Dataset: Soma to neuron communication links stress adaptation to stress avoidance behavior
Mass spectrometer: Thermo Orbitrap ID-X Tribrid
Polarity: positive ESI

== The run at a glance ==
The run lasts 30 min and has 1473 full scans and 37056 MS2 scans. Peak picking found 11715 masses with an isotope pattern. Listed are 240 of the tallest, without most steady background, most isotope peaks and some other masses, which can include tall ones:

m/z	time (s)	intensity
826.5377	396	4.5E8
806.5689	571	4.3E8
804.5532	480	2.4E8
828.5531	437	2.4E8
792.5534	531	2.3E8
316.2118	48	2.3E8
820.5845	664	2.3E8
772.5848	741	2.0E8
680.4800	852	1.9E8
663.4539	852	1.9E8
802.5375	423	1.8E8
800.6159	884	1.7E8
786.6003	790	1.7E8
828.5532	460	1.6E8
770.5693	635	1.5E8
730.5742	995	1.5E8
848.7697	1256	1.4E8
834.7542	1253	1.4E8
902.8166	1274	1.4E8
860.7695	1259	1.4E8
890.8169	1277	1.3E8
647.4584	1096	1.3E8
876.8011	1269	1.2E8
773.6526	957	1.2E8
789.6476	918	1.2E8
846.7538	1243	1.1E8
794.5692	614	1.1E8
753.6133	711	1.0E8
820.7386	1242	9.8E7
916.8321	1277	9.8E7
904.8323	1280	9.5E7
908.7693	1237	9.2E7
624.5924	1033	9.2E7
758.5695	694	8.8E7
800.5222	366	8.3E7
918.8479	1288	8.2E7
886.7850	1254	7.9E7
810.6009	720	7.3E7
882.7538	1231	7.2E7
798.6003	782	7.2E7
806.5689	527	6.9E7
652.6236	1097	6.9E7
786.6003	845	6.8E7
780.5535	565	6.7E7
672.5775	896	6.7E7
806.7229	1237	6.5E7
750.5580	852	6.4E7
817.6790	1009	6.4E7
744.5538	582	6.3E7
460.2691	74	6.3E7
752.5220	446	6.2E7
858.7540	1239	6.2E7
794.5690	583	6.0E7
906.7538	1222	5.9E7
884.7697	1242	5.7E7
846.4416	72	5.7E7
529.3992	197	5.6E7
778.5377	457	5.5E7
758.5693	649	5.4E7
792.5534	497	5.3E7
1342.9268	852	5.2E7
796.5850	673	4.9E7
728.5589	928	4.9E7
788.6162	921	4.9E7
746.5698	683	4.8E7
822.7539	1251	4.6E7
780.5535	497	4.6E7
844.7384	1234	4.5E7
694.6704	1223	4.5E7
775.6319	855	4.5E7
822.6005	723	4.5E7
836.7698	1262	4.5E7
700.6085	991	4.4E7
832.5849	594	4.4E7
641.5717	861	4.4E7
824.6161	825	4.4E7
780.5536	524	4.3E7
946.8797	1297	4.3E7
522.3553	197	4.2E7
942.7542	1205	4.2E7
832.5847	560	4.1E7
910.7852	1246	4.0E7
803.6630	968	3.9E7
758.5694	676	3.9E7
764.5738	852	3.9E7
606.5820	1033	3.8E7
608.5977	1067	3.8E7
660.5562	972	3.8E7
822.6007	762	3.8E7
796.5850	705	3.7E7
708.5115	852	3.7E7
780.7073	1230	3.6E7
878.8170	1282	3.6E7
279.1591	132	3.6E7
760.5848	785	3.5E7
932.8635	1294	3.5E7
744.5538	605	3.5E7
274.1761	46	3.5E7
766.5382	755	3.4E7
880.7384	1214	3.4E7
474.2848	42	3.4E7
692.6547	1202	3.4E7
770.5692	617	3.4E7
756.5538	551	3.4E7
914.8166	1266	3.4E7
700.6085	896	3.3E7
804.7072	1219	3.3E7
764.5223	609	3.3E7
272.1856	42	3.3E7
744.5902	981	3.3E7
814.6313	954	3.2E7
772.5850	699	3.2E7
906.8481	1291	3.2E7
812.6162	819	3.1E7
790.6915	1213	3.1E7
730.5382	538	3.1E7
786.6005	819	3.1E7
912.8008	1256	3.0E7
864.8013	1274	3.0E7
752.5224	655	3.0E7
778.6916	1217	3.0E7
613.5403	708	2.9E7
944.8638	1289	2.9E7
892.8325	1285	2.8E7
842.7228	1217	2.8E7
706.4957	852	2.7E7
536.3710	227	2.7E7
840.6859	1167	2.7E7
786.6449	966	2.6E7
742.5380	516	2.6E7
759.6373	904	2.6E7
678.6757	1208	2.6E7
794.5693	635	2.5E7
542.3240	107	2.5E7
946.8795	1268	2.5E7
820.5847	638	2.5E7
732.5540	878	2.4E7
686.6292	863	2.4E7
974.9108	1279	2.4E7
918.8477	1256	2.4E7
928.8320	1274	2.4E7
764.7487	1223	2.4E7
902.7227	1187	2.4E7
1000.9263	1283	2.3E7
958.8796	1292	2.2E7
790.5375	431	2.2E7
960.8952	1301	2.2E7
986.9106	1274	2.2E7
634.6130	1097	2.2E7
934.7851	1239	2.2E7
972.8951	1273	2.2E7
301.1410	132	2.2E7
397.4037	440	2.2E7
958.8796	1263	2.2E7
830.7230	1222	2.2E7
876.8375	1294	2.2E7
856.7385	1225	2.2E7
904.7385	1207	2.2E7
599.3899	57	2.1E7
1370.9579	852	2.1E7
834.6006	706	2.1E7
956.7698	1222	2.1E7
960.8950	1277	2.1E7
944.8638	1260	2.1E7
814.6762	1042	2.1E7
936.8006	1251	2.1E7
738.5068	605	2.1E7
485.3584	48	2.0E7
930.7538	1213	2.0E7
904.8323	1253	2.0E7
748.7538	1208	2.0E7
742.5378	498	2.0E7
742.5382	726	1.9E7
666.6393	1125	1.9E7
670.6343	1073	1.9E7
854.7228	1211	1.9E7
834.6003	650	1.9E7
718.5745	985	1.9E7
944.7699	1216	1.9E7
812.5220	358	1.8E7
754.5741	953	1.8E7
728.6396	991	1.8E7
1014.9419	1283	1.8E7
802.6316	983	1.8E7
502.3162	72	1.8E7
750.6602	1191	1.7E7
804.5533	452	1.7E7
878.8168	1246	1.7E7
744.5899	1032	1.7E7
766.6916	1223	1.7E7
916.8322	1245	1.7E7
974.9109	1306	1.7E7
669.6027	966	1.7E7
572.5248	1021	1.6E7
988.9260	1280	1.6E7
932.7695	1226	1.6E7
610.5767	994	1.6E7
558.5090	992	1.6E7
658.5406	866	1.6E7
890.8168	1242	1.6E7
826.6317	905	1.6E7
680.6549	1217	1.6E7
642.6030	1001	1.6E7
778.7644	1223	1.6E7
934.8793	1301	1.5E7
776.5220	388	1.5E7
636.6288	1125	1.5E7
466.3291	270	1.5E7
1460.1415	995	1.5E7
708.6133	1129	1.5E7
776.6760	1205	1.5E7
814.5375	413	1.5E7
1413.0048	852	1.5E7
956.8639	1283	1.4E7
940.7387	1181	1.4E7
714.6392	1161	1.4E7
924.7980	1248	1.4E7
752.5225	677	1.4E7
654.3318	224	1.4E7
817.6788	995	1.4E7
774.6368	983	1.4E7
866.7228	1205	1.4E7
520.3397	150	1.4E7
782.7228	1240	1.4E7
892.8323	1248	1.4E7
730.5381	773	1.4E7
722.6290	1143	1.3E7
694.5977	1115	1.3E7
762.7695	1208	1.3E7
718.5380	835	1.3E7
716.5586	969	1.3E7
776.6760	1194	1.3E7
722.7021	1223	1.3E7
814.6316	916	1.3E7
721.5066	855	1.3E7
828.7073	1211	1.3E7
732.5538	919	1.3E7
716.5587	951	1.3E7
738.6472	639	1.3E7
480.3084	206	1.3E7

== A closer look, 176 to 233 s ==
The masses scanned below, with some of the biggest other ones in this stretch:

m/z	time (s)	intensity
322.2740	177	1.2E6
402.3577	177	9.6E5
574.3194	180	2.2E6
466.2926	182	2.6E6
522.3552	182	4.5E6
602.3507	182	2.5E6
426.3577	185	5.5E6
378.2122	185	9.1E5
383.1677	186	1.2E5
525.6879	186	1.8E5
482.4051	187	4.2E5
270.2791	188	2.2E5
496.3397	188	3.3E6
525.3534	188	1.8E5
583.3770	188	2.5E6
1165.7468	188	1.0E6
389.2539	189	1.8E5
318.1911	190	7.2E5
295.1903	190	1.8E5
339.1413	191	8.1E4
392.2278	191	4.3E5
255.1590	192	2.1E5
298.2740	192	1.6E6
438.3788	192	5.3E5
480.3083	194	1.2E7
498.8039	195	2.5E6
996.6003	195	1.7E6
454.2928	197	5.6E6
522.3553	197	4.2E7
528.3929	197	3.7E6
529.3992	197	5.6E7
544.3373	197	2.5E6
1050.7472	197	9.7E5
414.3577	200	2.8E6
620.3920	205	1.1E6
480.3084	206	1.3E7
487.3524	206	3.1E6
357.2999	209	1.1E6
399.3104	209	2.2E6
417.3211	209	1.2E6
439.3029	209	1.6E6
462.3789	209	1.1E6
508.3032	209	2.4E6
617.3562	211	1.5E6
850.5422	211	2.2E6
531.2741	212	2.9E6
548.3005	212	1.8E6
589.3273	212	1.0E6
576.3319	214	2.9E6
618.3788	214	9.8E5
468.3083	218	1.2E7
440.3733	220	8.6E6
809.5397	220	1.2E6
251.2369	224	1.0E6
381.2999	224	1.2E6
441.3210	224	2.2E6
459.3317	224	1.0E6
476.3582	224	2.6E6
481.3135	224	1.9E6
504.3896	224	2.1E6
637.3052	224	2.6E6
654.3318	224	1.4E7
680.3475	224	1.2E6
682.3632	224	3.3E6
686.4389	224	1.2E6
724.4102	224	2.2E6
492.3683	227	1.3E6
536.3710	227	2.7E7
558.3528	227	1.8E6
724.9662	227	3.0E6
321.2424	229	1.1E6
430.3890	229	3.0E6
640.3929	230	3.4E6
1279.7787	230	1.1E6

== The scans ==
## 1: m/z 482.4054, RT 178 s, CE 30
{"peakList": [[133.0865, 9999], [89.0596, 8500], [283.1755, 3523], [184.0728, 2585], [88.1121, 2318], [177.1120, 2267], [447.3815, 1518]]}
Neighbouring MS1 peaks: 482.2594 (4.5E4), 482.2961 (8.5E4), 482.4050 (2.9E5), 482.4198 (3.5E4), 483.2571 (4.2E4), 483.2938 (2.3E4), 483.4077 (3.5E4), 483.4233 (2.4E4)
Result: Ion formula probably C25H56NO7+. Estimated probability 0.76.
Peak formulas, by exact mass: m/z 283.1755 C12H27O7+

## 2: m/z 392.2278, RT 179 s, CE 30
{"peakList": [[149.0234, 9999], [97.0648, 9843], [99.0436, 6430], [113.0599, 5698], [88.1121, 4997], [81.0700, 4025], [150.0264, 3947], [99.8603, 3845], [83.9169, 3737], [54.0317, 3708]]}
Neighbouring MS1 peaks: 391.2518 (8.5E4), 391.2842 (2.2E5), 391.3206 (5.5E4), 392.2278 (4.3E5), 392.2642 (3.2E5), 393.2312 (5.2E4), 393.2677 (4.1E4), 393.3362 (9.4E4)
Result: Ion formula probably C18H34NO8+. This scan alone may not settle the call. Estimated probability 0.73.
Peak formulas, by exact mass: m/z 81.0700 C6H9+; m/z 88.1121 C5H14N+; m/z 97.0648 C6H9O+; m/z 99.0436 C5H7O2+; m/z 113.0599 C6H9O2+; m/z 149.0234 C8H5O3+

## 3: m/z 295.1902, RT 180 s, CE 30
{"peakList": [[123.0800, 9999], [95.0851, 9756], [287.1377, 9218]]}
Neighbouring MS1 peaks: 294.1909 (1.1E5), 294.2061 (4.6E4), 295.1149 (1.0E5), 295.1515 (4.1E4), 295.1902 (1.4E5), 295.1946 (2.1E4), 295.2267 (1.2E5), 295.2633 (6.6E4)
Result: The ion is C17H27O4+. Estimated probability 0.91.
Peak formulas, by exact mass: m/z 95.0851 C7H11+; m/z 123.0800 C8H11O+

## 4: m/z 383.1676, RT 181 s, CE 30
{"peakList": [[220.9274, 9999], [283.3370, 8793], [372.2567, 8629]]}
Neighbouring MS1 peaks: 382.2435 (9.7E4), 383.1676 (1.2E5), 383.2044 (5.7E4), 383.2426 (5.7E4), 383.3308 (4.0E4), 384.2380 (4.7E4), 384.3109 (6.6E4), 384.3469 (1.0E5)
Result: Ion formula probably C17H28NaO8+. This ion alone may not settle the call. The spectrum may be mixed.

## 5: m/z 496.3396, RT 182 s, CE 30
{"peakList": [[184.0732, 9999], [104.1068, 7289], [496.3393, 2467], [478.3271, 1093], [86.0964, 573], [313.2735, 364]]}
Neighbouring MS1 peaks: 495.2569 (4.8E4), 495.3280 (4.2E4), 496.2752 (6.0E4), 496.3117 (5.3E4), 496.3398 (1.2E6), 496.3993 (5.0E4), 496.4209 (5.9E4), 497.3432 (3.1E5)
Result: [M+H]+ of LPC 16:0, C24H50NO7P (rule-based lipid annotation).
Peak formulas, by exact mass: m/z 86.0964 C5H12N+; m/z 104.1068 C5H14NO+; m/z 184.0732 C5H15NO4P+; m/z 478.3271 C24H49NO6P+ (loss of H2O); m/z 496.3393 C24H51NO7P+ precursor

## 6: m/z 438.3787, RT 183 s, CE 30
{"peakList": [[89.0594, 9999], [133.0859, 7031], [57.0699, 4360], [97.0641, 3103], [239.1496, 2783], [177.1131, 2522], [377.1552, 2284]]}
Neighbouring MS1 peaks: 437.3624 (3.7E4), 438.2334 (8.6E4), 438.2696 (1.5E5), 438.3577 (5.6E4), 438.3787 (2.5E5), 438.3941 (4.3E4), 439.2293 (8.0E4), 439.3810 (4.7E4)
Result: Ion C23H52NO6+, likely [M+NH4]+ of C23H48O6; structure open. Estimated probability 0.90. Likely class: Organooxygen compounds.
Ranked candidates for C23H48O6 [M+NH4]+: 2-[2-[2-[2-(2-tridecoxyethoxy)ethoxy]ethoxy]ethoxy]ethanol, CCCCCCCCCCCCCOCCOCCOCCOCCOCCO: 0.19; CCCCCCCCCCCC(C)OCCOCCOCCOCCOCCO (in silico): 0.13; not listed: 0.68
Peak formulas, by exact mass: m/z 57.0699 C4H9+; m/z 97.0641 C6H9O+

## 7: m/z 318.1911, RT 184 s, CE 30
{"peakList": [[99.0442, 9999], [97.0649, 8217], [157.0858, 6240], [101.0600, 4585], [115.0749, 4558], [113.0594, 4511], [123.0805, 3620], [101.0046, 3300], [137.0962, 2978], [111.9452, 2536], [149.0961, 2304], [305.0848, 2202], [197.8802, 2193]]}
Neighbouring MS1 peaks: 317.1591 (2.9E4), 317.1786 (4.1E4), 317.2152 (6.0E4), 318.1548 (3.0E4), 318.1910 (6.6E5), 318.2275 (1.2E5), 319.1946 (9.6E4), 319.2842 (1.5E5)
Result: Ion formula probably C15H28NO6+. Estimated probability 0.87.
Peak formulas, by exact mass: m/z 97.0649 C6H9O+; m/z 99.0442 C5H7O2+; m/z 101.0600 C5H9O2+; m/z 113.0594 C6H9O2+; m/z 115.0749 C6H11O2+; m/z 123.0805 C8H11O+; m/z 137.0962 C9H13O+; m/z 149.0961 C10H13O+; m/z 157.0858 C8H13O3+

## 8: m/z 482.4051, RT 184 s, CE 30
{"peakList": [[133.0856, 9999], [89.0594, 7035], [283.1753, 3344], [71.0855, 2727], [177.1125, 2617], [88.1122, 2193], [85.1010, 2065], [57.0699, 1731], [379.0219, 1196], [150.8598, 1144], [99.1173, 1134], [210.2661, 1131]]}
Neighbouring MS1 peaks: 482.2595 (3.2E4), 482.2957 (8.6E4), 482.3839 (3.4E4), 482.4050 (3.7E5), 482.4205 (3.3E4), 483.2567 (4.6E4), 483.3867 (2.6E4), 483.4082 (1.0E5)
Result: The ion is C25H56NO7+. Estimated probability 0.98. Likely class: Organooxygen compounds.
Peak formulas, by exact mass: m/z 57.0699 C4H9+; m/z 71.0855 C5H11+; m/z 85.1010 C6H13+; m/z 99.1173 C7H15+; m/z 283.1753 C12H27O7+

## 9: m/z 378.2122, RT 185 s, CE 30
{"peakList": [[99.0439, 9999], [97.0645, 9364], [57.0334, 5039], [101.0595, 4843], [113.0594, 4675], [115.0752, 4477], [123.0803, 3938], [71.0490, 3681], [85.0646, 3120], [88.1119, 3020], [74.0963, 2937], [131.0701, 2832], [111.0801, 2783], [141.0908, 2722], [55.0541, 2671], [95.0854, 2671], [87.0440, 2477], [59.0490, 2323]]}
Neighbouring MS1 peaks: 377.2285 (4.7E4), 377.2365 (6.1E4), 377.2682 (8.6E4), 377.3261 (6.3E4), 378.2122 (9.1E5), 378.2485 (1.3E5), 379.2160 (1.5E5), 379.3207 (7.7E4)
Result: Ion formula probably C17H32NO8+. Estimated probability 0.65.
Peak formulas, by exact mass: m/z 55.0541 C4H7+; m/z 57.0334 C3H5O+; m/z 59.0490 C3H7O+; m/z 71.0490 C4H7O+; m/z 74.0963 C4H12N+; m/z 85.0646 C5H9O+; m/z 87.0440 C4H7O2+; m/z 88.1119 C5H14N+; m/z 95.0854 C7H11+; m/z 97.0645 C6H9O+; m/z 99.0439 C5H7O2+; m/z 101.0595 C5H9O2+; m/z 111.0801 C7H11O+; m/z 113.0594 C6H9O2+; m/z 115.0752 C6H11O2+; m/z 123.0803 C8H11O+; m/z 131.0701 C6H11O3+; m/z 141.0908 C8H13O2+

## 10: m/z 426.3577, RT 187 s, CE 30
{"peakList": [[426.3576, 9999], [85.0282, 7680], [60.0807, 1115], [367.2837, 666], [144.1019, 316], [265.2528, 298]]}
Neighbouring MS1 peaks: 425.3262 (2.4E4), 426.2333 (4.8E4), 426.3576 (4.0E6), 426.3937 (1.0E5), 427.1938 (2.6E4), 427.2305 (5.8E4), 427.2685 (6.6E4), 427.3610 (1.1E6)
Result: The ion is C25H48NO4+. Estimated probability 1.00. Likely class: Fatty Acyls.
Peak formulas, by exact mass: m/z 60.0807 C3H10N+; m/z 85.0282 C4H5O2+; m/z 144.1019 C7H14NO2+; m/z 367.2837 C22H39O4+ (loss of C3H9N); m/z 426.3576 C25H48NO4+ precursor

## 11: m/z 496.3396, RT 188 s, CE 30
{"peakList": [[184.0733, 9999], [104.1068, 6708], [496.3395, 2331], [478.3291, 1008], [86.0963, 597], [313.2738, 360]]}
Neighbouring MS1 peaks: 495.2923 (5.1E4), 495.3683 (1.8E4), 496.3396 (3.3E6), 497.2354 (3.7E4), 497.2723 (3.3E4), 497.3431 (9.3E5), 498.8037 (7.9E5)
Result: LPC 16:0, C24H50NO7P, [M+H]+; lysophosphatidylcholine by its class-specific fragments.
Peak formulas, by exact mass: m/z 86.0963 C5H12N+; m/z 104.1068 C5H14NO+; m/z 184.0733 C5H15NO4P+; m/z 478.3291 C24H49NO6P+ (loss of H2O); m/z 496.3395 C24H51NO7P+ precursor

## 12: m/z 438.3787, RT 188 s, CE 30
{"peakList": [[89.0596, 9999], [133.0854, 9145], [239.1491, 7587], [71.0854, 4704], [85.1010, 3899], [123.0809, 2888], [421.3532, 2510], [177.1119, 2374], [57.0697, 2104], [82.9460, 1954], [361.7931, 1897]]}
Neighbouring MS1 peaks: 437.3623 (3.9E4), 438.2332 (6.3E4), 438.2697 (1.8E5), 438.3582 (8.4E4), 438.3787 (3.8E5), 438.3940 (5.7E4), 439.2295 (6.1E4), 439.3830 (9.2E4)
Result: Ion C23H52NO6+, likely [M+NH4]+ of C23H48O6; structure open. Estimated probability 0.97. Likely class: Organooxygen compounds.
Peak formulas, by exact mass: m/z 57.0697 C4H9+; m/z 71.0854 C5H11+; m/z 85.1010 C6H13+; m/z 123.0809 C8H11O+; m/z 239.1491 C10H23O6+

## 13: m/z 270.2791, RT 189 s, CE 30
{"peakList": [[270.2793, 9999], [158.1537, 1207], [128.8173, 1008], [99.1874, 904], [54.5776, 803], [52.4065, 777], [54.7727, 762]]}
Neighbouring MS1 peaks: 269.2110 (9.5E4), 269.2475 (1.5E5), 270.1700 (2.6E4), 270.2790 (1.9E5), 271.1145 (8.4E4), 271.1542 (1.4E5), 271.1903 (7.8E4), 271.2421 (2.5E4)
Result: The ion is C17H36NO+. This scan alone may not settle the call.

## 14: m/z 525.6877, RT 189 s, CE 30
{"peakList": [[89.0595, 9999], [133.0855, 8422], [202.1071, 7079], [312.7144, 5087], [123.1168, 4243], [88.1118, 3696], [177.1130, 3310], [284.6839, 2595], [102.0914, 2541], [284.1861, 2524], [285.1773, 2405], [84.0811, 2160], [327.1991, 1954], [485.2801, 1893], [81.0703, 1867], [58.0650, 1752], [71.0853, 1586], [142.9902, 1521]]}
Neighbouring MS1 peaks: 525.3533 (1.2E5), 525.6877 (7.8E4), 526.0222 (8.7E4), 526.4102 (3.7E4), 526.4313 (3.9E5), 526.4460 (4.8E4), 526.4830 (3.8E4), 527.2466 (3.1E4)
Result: By mass alone: 133.0855 C6H13O3+, 123.1168 C9H15+, 102.0914 C5H12NO+, 89.0595 C4H9O2+, 88.1118 C5H14N+, 84.0811 C5H10N+, 71.0853 C5H11+, 58.0650 C3H8N+. The spectrum may be mixed.

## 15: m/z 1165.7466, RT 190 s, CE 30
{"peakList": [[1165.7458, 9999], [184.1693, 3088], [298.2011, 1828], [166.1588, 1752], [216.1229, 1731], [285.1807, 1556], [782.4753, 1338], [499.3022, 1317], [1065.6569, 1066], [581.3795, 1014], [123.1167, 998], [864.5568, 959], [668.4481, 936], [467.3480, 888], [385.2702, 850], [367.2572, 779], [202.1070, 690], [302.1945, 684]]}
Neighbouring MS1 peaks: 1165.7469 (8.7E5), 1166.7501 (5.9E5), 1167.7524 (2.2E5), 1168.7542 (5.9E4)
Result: By mass alone: 166.1588 C11H20N+, 123.1167 C9H15+.

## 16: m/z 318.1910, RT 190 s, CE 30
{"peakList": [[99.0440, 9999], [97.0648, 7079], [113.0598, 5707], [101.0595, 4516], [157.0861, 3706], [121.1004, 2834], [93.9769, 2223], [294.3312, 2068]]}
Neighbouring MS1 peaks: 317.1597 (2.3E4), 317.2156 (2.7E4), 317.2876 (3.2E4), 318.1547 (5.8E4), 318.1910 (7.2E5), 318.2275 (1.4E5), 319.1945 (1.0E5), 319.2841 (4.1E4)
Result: Ion formula probably C15H28NO6+. Estimated probability 0.87.
Peak formulas, by exact mass: m/z 97.0648 C6H9O+; m/z 99.0440 C5H7O2+; m/z 101.0595 C5H9O2+; m/z 113.0598 C6H9O2+; m/z 121.1004 C9H13+; m/z 157.0861 C8H13O3+

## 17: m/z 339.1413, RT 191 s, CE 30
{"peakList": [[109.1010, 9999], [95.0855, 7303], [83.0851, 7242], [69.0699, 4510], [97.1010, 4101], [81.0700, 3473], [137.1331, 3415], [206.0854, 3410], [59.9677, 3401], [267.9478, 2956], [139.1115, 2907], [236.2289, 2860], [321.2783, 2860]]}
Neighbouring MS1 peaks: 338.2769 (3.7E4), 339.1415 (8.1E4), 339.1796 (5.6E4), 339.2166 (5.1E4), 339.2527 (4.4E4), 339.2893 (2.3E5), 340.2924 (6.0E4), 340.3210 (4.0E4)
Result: Ion C15H24NaO7+, likely [M+Na]+ of C15H24O7; structure open. This ion alone may not settle the call. Estimated probability 0.75. The spectrum may be mixed.
Peak formulas, by exact mass: m/z 69.0699 C5H9+; m/z 81.0700 C6H9+; m/z 83.0851 C6H11+; m/z 95.0855 C7H11+; m/z 97.1010 C7H13+; m/z 109.1010 C8H13+; m/z 137.1331 C10H17+; m/z 139.1115 C9H15O+

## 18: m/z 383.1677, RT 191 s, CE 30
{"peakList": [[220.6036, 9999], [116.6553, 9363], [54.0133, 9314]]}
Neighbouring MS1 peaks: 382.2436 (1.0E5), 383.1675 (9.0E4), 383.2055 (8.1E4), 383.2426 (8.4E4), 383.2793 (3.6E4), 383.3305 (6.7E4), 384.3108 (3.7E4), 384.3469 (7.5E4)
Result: Ion formula probably C17H28NaO8+. This ion alone may not settle the call. The spectrum may be mixed.

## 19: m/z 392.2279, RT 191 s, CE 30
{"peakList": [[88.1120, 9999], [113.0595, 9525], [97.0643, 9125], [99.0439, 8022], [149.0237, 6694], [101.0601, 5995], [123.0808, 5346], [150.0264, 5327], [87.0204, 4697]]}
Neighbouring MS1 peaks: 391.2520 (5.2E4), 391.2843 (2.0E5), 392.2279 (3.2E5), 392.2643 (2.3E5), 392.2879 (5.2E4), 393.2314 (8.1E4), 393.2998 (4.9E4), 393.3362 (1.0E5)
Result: Ion formula probably C18H34NO8+. This scan alone may not settle the call. Estimated probability 0.79. The spectrum may be mixed.
Peak formulas, by exact mass: m/z 88.1120 C5H14N+; m/z 97.0643 C6H9O+; m/z 99.0439 C5H7O2+; m/z 101.0601 C5H9O2+; m/z 113.0595 C6H9O2+; m/z 123.0808 C8H11O+; m/z 149.0237 C8H5O3+

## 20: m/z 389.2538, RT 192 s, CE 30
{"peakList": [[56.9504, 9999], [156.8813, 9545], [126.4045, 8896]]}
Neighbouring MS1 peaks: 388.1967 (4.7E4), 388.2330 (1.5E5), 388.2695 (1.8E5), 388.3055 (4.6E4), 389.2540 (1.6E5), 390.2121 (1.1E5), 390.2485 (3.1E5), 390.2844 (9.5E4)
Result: Ion formula probably C20H37O7+. This ion alone may not settle the call. Much of the strong signal is not assigned to this ion.

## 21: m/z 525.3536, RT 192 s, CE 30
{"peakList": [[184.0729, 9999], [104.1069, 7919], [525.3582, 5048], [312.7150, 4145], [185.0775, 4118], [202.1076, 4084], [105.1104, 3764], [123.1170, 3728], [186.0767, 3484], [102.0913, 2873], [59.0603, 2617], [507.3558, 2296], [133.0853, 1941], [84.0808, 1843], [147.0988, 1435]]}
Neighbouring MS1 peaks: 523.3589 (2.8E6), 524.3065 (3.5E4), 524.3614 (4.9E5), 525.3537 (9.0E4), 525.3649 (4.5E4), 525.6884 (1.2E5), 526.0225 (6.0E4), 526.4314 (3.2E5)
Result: By mass alone: 133.0853 C6H13O3+, 123.1170 C9H15+, 104.1069 C5H14NO+, 102.0913 C5H12NO+, 84.0808 C5H10N+, 59.0603 C2H7N2+. The spectrum may be mixed.

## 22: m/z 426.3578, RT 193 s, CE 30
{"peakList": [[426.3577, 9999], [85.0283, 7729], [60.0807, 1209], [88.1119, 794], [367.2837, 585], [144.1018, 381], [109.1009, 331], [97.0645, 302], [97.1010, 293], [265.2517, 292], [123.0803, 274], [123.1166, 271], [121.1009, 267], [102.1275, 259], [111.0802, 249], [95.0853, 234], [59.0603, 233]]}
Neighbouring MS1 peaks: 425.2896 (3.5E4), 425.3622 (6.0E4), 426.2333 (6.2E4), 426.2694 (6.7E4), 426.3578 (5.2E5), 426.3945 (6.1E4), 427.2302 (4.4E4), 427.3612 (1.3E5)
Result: The ion is C25H48NO4+. Estimated probability 1.00. Likely class: Fatty Acyls.
Peak formulas, by exact mass: m/z 60.0807 C3H10N+; m/z 85.0283 C4H5O2+; m/z 88.1119 C5H14N+; m/z 109.1009 C8H13+; m/z 144.1018 C7H14NO2+; m/z 367.2837 C22H39O4+ (loss of C3H9N); m/z 426.3577 C25H48NO4+ precursor

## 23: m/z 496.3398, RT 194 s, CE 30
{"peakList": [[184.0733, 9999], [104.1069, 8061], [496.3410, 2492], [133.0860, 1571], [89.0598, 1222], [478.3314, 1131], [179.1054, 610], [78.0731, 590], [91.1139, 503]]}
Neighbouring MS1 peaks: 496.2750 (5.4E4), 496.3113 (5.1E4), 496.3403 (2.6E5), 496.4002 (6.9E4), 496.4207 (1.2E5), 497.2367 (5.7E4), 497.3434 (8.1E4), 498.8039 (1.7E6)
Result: The ion is C24H51NO7P+. Estimated probability 0.99. Likely class: Glycerophospholipids. Possibly formed in the source.
Peak formulas, by exact mass: m/z 104.1069 C5H14NO+; m/z 179.1054 C11H15O2+; m/z 184.0733 C5H15NO4P+; m/z 496.3410 C24H51NO7P+ precursor

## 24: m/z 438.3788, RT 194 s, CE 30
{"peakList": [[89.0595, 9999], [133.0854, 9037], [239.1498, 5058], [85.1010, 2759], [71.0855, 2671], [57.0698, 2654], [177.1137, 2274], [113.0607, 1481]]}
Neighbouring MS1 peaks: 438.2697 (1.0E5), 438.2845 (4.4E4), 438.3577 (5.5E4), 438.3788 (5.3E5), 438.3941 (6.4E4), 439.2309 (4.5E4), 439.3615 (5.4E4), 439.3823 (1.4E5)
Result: Ion C23H52NO6+, likely [M+NH4]+ of C23H48O6; structure open. Estimated probability 0.87. Likely class: Organooxygen compounds.
Ranked candidates for C23H48O6 [M+NH4]+: 2-[2-[2-[2-(2-tridecoxyethoxy)ethoxy]ethoxy]ethoxy]ethanol, CCCCCCCCCCCCCOCCOCCOCCOCCOCCO: 0.13; CCCCCCCCCCCC(C)OCCOCCOCCOCCOCCO (in silico): 0.08; CCCCCCCC(CCCCC)OCCOCCOCCOCCOCCO: 0.03; not listed: 0.76
Peak formulas, by exact mass: m/z 57.0698 C4H9+; m/z 71.0855 C5H11+; m/z 85.1010 C6H13+

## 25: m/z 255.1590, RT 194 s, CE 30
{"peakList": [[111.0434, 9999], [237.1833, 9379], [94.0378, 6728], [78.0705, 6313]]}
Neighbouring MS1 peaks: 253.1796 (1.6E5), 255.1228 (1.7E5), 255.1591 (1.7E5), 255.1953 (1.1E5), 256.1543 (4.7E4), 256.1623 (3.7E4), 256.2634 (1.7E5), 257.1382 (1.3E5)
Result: Ion formula probably C14H23O4+. This scan alone may not settle the call. Much of the strong signal is not assigned to this ion. The spectrum may be mixed.

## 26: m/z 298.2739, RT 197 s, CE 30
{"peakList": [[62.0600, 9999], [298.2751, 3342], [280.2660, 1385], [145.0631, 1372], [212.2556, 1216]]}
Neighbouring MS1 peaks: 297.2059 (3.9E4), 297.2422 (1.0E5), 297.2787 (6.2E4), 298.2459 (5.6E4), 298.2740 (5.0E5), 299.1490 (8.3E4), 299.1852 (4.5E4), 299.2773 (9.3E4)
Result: The ion is C18H36NO2+. Estimated probability 0.99. Likely class: Organonitrogen compounds.
Peak formulas, by exact mass: m/z 62.0600 C2H8NO+; m/z 298.2751 C18H36NO2+ precursor

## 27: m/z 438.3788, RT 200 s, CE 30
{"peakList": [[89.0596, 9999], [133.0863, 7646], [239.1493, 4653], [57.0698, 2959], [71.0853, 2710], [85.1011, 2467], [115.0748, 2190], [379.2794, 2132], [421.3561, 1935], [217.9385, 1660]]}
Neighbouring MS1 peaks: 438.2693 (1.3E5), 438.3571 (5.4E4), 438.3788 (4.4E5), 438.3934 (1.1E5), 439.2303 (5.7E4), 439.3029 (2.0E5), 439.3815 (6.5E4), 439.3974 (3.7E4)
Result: Ion C23H52NO6+, likely [M+NH4]+ of C23H48O6; structure open. Estimated probability 0.96. Likely class: Organooxygen compounds.
Peak formulas, by exact mass: m/z 57.0698 C4H9+; m/z 71.0853 C5H11+; m/z 85.1011 C6H13+; m/z 115.0748 C6H11O2+; m/z 239.1493 C10H23O6+

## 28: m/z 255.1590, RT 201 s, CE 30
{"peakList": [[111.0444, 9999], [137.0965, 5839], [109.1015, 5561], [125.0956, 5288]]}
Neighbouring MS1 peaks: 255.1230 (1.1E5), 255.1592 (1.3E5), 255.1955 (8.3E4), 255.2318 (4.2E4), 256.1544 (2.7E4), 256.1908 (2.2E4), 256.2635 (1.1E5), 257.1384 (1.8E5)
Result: The ion is C14H23O4+. Estimated probability 0.90.
Peak formulas, by exact mass: m/z 109.1015 C8H13+; m/z 111.0444 C6H7O2+; m/z 125.0956 C8H13O+; m/z 137.0965 C9H13O+

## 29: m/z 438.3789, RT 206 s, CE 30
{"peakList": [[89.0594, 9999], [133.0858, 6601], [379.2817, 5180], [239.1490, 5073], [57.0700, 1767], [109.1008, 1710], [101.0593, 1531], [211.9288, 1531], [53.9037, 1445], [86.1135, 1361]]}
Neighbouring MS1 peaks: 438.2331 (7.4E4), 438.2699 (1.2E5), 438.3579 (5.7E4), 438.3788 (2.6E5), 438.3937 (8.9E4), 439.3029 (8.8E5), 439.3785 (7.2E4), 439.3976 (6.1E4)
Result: Ion formula probably C23H52NO6+. Estimated probability 0.69. The spectrum may be mixed.
Ranked candidates for C23H48O6 [M+NH4]+: 2-[2-[2-[2-(2-tridecoxyethoxy)ethoxy]ethoxy]ethoxy]ethanol, CCCCCCCCCCCCCOCCOCCOCCOCCOCCO: 0.16; not listed: 0.84
Peak formulas, by exact mass: m/z 57.0700 C4H9+; m/z 101.0593 C5H9O2+; m/z 109.1008 C8H13+; m/z 239.1490 C10H23O6+

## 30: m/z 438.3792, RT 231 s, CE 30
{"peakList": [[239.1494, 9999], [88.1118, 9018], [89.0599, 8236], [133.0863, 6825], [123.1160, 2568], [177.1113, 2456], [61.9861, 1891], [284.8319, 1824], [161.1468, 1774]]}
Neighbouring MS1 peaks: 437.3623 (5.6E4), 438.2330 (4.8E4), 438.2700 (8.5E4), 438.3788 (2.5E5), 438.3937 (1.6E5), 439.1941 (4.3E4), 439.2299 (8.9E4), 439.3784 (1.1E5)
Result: The ion is C23H52NO6+. Estimated probability 0.97. Likely class: Organooxygen compounds.
Peak formulas, by exact mass: m/z 123.1160 C9H15+; m/z 239.1494 C10H23O6+

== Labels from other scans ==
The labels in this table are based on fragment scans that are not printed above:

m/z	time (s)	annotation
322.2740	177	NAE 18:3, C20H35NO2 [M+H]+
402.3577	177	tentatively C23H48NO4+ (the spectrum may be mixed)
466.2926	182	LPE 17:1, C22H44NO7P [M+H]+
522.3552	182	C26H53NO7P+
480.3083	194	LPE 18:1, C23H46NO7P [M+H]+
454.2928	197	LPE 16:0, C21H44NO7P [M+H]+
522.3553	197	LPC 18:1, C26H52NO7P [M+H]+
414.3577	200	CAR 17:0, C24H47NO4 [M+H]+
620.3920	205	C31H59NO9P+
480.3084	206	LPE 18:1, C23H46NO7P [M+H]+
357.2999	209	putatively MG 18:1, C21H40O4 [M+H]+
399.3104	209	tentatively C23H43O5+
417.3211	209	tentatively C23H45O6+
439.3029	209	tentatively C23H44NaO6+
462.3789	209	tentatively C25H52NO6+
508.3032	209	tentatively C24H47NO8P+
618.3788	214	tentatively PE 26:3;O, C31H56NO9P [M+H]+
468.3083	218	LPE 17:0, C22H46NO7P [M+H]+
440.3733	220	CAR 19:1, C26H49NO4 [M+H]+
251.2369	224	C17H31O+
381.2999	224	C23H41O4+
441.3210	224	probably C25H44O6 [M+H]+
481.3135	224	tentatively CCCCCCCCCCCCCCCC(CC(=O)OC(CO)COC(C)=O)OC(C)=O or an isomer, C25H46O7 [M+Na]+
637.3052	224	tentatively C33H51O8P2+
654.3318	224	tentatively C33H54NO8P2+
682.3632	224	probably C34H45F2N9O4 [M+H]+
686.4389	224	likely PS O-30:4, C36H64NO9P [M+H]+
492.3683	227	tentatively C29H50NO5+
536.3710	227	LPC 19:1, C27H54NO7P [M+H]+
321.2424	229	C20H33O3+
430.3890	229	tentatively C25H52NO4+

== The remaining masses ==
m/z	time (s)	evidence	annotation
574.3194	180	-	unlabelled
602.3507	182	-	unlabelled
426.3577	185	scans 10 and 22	C25H48NO4+
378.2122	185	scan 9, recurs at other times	tentatively C17H32NO8+ (perhaps background, or a peak's tail)
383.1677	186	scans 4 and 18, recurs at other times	tentatively C17H28NaO8+ (the spectrum may be mixed) (perhaps background, or a peak's tail)
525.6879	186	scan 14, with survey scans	probably an isotope peak of 525.3534
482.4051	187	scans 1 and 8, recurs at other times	tentatively C25H56NO7+ (perhaps background, or a peak's tail)
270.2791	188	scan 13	probably C17H36NO+
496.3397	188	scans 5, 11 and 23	LPC 16:0, C24H50NO7P [M+H]+
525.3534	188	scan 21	unlabelled
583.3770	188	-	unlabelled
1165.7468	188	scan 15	unlabelled
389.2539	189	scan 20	tentatively C20H37O7+ (the spectrum may be mixed)
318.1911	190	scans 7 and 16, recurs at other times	tentatively C15H28NO6+ (perhaps background, or a peak's tail)
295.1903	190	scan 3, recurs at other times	C17H27O4+ (perhaps background, or a peak's tail)
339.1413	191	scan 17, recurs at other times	probably C15H24O7 [M+Na]+ (the spectrum may be mixed) (perhaps background, or a peak's tail)
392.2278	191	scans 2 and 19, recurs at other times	tentatively C18H34NO8+ (perhaps background, or a peak's tail)
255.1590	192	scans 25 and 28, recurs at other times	tentatively C14H23O4+ (the spectrum may be mixed) (perhaps background, or a peak's tail)
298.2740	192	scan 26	C18H36NO2+
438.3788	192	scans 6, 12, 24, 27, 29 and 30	probably C23H48O6 [M+NH4]+
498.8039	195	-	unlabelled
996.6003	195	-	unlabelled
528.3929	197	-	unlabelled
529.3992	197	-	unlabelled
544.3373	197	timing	probably [M+Na]+ of the molecule that gives 522.3553 (LPC 18:1)
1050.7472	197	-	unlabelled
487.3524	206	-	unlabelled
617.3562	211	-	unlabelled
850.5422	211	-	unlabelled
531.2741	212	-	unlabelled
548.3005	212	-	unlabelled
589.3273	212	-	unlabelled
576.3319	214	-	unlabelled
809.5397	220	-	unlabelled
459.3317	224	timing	probably [M+H]+ of the molecule that gives 481.3135 (C25H46O7)
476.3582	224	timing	probably [M+NH4]+ of the molecule that gives 481.3135 (C25H46O7)
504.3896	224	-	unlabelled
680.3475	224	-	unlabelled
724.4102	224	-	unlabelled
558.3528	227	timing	probably [M+Na]+ of the molecule that gives 536.3710 (LPC 19:1)
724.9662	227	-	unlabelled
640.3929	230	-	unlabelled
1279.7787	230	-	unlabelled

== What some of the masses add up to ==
- At 197 s, 2 masses probably come from one molecule, LPC 18:1 (C26H52NO7P): 522.3553 [M+H]+ and 544.3373 [M+Na]+.
- At 224 s, 3 masses probably come from one molecule, tentatively CCCCCCCCCCCCCCCC(CC(=O)OC(CO)COC(C)=O)OC(C)=O or an isomer (C25H46O7): 481.3135 [M+Na]+, 459.3317 [M+H]+ and 476.3582 [M+NH4]+.
- At 227 s, 2 masses probably come from one molecule, LPC 19:1 (C27H54NO7P): 536.3710 [M+H]+ and 558.3528 [M+Na]+.